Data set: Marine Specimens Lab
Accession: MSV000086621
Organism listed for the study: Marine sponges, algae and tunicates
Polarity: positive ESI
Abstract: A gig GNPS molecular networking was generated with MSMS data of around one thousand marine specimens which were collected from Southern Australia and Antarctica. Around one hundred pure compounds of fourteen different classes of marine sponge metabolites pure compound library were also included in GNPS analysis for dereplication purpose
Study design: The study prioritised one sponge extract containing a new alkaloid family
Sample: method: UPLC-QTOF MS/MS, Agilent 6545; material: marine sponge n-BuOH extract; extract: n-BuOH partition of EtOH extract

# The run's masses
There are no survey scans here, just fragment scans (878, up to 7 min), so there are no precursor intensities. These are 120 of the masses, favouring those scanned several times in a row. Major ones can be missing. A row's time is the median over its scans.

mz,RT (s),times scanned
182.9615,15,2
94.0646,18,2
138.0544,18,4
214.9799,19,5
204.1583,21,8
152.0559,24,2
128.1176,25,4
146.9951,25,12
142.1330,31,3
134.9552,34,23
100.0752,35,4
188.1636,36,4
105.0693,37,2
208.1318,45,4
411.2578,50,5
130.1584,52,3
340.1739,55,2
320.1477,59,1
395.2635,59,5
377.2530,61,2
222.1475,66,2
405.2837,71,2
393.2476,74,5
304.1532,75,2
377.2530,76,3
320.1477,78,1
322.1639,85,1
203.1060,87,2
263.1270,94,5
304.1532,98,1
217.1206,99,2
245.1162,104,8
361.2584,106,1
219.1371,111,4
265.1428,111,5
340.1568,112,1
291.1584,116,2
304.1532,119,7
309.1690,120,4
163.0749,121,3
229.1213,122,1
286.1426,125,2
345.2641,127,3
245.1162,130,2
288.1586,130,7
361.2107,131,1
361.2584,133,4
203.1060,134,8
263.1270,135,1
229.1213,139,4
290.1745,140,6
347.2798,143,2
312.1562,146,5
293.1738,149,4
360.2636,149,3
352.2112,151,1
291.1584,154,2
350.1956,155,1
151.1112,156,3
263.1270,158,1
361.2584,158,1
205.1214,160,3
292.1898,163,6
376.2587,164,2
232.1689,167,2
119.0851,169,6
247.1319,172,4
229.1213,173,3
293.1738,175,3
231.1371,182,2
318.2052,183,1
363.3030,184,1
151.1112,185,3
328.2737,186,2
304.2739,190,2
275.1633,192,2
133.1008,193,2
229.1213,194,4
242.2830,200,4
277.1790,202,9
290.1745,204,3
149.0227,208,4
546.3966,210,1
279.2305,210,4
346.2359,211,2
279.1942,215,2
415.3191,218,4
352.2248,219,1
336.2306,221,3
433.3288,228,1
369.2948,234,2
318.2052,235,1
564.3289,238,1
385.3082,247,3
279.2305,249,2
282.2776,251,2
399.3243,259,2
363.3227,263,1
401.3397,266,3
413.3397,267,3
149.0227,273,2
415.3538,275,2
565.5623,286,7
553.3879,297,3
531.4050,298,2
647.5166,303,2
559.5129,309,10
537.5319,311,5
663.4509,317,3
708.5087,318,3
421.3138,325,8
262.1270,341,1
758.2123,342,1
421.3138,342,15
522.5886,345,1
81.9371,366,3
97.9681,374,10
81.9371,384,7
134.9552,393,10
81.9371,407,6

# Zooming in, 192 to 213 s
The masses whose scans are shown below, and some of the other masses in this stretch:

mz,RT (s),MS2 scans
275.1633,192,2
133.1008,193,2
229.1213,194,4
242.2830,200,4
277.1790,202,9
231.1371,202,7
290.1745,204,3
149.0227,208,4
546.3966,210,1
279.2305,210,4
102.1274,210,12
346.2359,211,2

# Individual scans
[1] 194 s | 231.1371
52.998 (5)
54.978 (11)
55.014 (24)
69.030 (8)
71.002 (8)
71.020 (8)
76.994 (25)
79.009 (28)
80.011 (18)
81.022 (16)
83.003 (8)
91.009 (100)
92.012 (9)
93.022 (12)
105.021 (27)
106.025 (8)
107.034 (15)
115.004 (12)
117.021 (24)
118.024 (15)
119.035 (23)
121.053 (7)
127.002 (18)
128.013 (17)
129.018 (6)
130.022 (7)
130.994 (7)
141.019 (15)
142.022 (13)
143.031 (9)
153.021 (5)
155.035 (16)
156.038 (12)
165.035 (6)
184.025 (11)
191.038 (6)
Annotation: Composition C15H19O2+; not identified further. A better scan would help confirm this. Much of the strong signal is not assigned to this ion.

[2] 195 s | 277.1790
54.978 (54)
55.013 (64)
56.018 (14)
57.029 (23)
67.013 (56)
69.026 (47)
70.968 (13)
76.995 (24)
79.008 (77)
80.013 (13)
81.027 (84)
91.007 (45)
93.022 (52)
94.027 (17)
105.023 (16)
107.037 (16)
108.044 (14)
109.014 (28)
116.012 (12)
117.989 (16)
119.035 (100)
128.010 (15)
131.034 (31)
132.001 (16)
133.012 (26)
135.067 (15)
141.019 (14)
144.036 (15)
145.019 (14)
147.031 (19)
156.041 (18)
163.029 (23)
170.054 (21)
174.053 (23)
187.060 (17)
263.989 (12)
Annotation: Composition C17H25O3+; not identified further. A better scan would help confirm this. Much of the strong signal is not assigned to this ion.

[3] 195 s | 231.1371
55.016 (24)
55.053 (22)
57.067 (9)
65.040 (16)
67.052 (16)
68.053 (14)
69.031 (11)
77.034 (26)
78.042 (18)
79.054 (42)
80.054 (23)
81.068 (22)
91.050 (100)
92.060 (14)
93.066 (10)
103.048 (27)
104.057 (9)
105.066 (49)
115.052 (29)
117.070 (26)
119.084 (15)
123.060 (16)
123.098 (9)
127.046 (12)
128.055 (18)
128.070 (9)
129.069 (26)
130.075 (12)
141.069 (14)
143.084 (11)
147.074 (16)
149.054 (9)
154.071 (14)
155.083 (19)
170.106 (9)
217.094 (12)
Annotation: Composition C15H19O2+; not identified further. Much of the strong signal is not assigned to this ion.

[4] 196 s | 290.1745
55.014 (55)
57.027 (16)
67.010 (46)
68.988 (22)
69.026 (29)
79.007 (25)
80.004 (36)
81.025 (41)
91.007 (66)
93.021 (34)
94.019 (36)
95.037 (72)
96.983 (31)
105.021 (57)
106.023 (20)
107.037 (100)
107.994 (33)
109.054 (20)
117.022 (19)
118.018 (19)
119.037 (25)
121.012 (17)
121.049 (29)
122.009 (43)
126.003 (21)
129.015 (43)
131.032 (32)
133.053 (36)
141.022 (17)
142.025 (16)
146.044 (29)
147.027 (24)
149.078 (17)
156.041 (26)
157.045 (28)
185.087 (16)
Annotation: Ion formula probably C17H24NO3+. Much of the strong signal is not assigned to this ion.

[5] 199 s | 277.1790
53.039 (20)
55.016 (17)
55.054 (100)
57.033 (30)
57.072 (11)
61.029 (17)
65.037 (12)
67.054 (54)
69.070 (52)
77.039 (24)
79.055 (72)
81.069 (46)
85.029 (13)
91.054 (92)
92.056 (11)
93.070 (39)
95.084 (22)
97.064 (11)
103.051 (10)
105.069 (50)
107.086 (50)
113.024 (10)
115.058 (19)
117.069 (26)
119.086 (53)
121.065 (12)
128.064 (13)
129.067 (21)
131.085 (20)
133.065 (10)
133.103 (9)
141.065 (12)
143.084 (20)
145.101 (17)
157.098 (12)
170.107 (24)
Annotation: Composition C17H25O3+; not identified further. (p = 0.95).
Annotated peaks:
53.039 C4H5+
55.054 C4H7+
57.033 C3H5O+
61.029 C2H5O2+
65.037 C5H5+
67.054 C5H7+
69.070 C5H9+
77.039 C6H5+
79.055 C6H7+
81.069 C6H9+
85.029 C4H5O2+
91.054 C7H7+
93.070 C7H9+
95.084 C7H11+
97.064 C6H9O+
105.069 C8H9+
107.086 C8H11+
113.024 C5H5O3+
117.069 C9H9+
119.086 C9H11+
121.065 C8H9O+
131.085 C10H11+
133.065 C9H9O+
143.084 C11H11+
145.101 C11H13+

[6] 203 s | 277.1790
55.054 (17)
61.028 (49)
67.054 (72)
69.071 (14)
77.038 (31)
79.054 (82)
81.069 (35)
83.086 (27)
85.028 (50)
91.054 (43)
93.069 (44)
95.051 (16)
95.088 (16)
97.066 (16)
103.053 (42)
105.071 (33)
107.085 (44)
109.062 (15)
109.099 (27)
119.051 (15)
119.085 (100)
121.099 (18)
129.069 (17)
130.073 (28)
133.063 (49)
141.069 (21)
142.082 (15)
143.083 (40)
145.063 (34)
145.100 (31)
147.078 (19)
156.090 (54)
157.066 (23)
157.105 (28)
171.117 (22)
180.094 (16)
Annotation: Composition C17H25O3+; not identified further. (p = 0.98).
Annotated peaks:
55.054 C4H7+
61.028 C2H5O2+
67.054 C5H7+
69.071 C5H9+
77.038 C6H5+
79.054 C6H7+
81.069 C6H9+
83.086 C6H11+
85.028 C4H5O2+
91.054 C7H7+
93.069 C7H9+
97.066 C6H9O+
103.053 C8H7+
107.085 C8H11+
119.085 C9H11+
129.069 C10H9+
133.063 C9H9O+
141.069 C11H9+
145.063 C10H9O+
145.100 C11H13+
171.117 C13H15+

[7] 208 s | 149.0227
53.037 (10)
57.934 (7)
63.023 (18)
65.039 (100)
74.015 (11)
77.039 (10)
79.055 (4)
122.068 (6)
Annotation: Composition C8H5O3+; not identified further. (p = 0.98).
Annotated peaks:
63.023 C5H3+ (loss of C3H2O3)
65.039 C5H5+ (loss of C3O3)
77.039 C6H5+ (loss of C2O3)

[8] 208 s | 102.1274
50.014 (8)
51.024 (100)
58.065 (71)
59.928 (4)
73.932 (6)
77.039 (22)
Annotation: Likely formula C6H15N ([M+H]+, ion C6H16N+).

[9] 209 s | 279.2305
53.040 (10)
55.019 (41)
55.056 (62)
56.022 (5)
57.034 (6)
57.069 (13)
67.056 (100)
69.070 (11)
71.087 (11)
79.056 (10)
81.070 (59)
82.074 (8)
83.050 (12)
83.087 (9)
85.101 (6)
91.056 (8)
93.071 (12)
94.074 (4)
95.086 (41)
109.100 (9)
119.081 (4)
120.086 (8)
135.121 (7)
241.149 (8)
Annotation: Composition C18H31O2+; not identified further. (p = 1.00).
Annotated peaks:
53.040 C4H5+
55.019 C3H3O+
57.034 C3H5O+
57.069 C4H9+
69.070 C5H9+
81.070 C6H9+
83.050 C5H7O+
83.087 C6H11+
85.101 C6H13+
93.071 C7H9+
95.086 C7H11+
109.100 C8H13+

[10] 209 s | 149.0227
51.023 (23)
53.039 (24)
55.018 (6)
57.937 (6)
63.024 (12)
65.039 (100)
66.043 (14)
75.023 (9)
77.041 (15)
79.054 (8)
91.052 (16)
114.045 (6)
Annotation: Composition C8H5O3+; not identified further. (p = 1.00).
Annotated peaks:
51.023 C4H3+ (loss of C4H2O3)
63.024 C5H3+ (loss of C3H2O3)
65.039 C5H5+ (loss of C3O3)

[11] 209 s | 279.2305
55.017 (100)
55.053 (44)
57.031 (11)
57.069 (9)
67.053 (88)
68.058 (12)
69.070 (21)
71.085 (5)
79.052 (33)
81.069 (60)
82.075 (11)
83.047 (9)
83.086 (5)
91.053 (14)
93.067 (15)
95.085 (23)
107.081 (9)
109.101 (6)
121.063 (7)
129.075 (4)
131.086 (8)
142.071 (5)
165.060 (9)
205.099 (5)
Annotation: Composition C18H31O2+; not identified further. (p = 1.00).
Annotated peaks:
55.017 C3H3O+
55.053 C4H7+
57.069 C4H9+
67.053 C5H7+
69.070 C5H9+
71.085 C5H11+
81.069 C6H9+
83.086 C6H11+
91.053 C7H7+
95.085 C7H11+
109.101 C8H13+
131.086 C10H11+

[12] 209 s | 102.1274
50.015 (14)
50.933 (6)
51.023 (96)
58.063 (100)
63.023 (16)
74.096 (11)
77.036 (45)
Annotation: Composition C6H16N+; not identified further. A better scan would help confirm this. Much of the strong signal is not assigned to this ion.

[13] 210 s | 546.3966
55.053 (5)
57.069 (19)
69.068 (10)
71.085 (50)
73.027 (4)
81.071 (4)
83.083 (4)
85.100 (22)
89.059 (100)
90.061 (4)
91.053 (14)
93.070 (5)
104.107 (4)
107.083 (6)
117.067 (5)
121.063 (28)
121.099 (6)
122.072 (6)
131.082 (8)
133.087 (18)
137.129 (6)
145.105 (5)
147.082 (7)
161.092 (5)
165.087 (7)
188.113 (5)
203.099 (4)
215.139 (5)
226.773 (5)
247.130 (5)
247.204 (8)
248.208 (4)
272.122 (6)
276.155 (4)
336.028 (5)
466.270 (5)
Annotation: Tentatively CCCCCCCCCc1ccc(OCCOCCOCCOCCOCCOCCOCCO)cc1 or a related isomer (C29H52O8, [M+NH4]+). (p = 0.51).
Annotated peaks:
55.053 C4H7+
57.069 C4H9+
71.085 C5H11+
73.027 C3H5O2+
81.071 C6H9+
85.100 C6H13+
91.053 C7H7+
93.070 C7H9+
121.063 C8H9O+
247.204 C17H27O+
Candidates for C29H52O8 [M+NH4]+, with the chance of each:
CCCCCCCCCc1ccc(OCCOCCOCCOCCOCCOCCOCCO)cc1 0.40
CCCCCCC(C)(C)c1ccc(OCCOCCOCCOCCOCCOCCOCCO)cc1 0.04
something else 0.56

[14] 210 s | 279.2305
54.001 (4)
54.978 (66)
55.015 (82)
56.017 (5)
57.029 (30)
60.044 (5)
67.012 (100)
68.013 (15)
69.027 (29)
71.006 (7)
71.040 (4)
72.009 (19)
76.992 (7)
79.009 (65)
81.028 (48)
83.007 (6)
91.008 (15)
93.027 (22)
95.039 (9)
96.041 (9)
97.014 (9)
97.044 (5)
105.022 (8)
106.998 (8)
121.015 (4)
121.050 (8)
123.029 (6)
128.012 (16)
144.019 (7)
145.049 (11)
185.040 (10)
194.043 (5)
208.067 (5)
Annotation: Composition C18H31O2+; not identified further. A better scan would help confirm this. Much of the strong signal is not assigned to this ion.

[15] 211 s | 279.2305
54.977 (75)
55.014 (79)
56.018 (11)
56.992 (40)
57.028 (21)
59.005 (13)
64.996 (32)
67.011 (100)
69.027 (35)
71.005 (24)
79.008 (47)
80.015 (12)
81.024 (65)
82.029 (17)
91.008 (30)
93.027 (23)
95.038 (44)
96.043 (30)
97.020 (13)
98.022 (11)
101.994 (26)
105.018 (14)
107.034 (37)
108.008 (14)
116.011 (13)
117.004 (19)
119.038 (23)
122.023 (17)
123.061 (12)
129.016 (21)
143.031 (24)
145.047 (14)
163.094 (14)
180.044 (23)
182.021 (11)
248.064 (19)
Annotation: Composition C18H31O2+; not identified further. A better scan would help confirm this. Much of the strong signal is not assigned to this ion.

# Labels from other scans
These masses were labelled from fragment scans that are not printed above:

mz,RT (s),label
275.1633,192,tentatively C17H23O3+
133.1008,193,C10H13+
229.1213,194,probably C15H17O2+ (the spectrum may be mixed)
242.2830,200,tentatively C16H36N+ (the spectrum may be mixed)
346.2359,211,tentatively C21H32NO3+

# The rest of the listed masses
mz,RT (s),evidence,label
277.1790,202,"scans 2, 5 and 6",probably C17H25O3+ (the spectrum may be mixed)
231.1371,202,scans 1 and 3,probably C15H19O2+ (the spectrum may be mixed)
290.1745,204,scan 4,tentatively C17H24NO3+ (the spectrum may be mixed)
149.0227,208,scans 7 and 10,C8H5O3+
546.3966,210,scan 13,"tentatively CCCCCCCCCc1ccc(OCCOCCOCCOCCOCCOCCOCCO)cc1 or an isomer, C29H52O8 [M+NH4]+, usually a lab contaminant"
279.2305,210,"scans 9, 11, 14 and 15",C18H31O2+
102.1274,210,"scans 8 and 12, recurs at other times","probably C6H15N [M+H]+ (perhaps background, or a peak's tail)"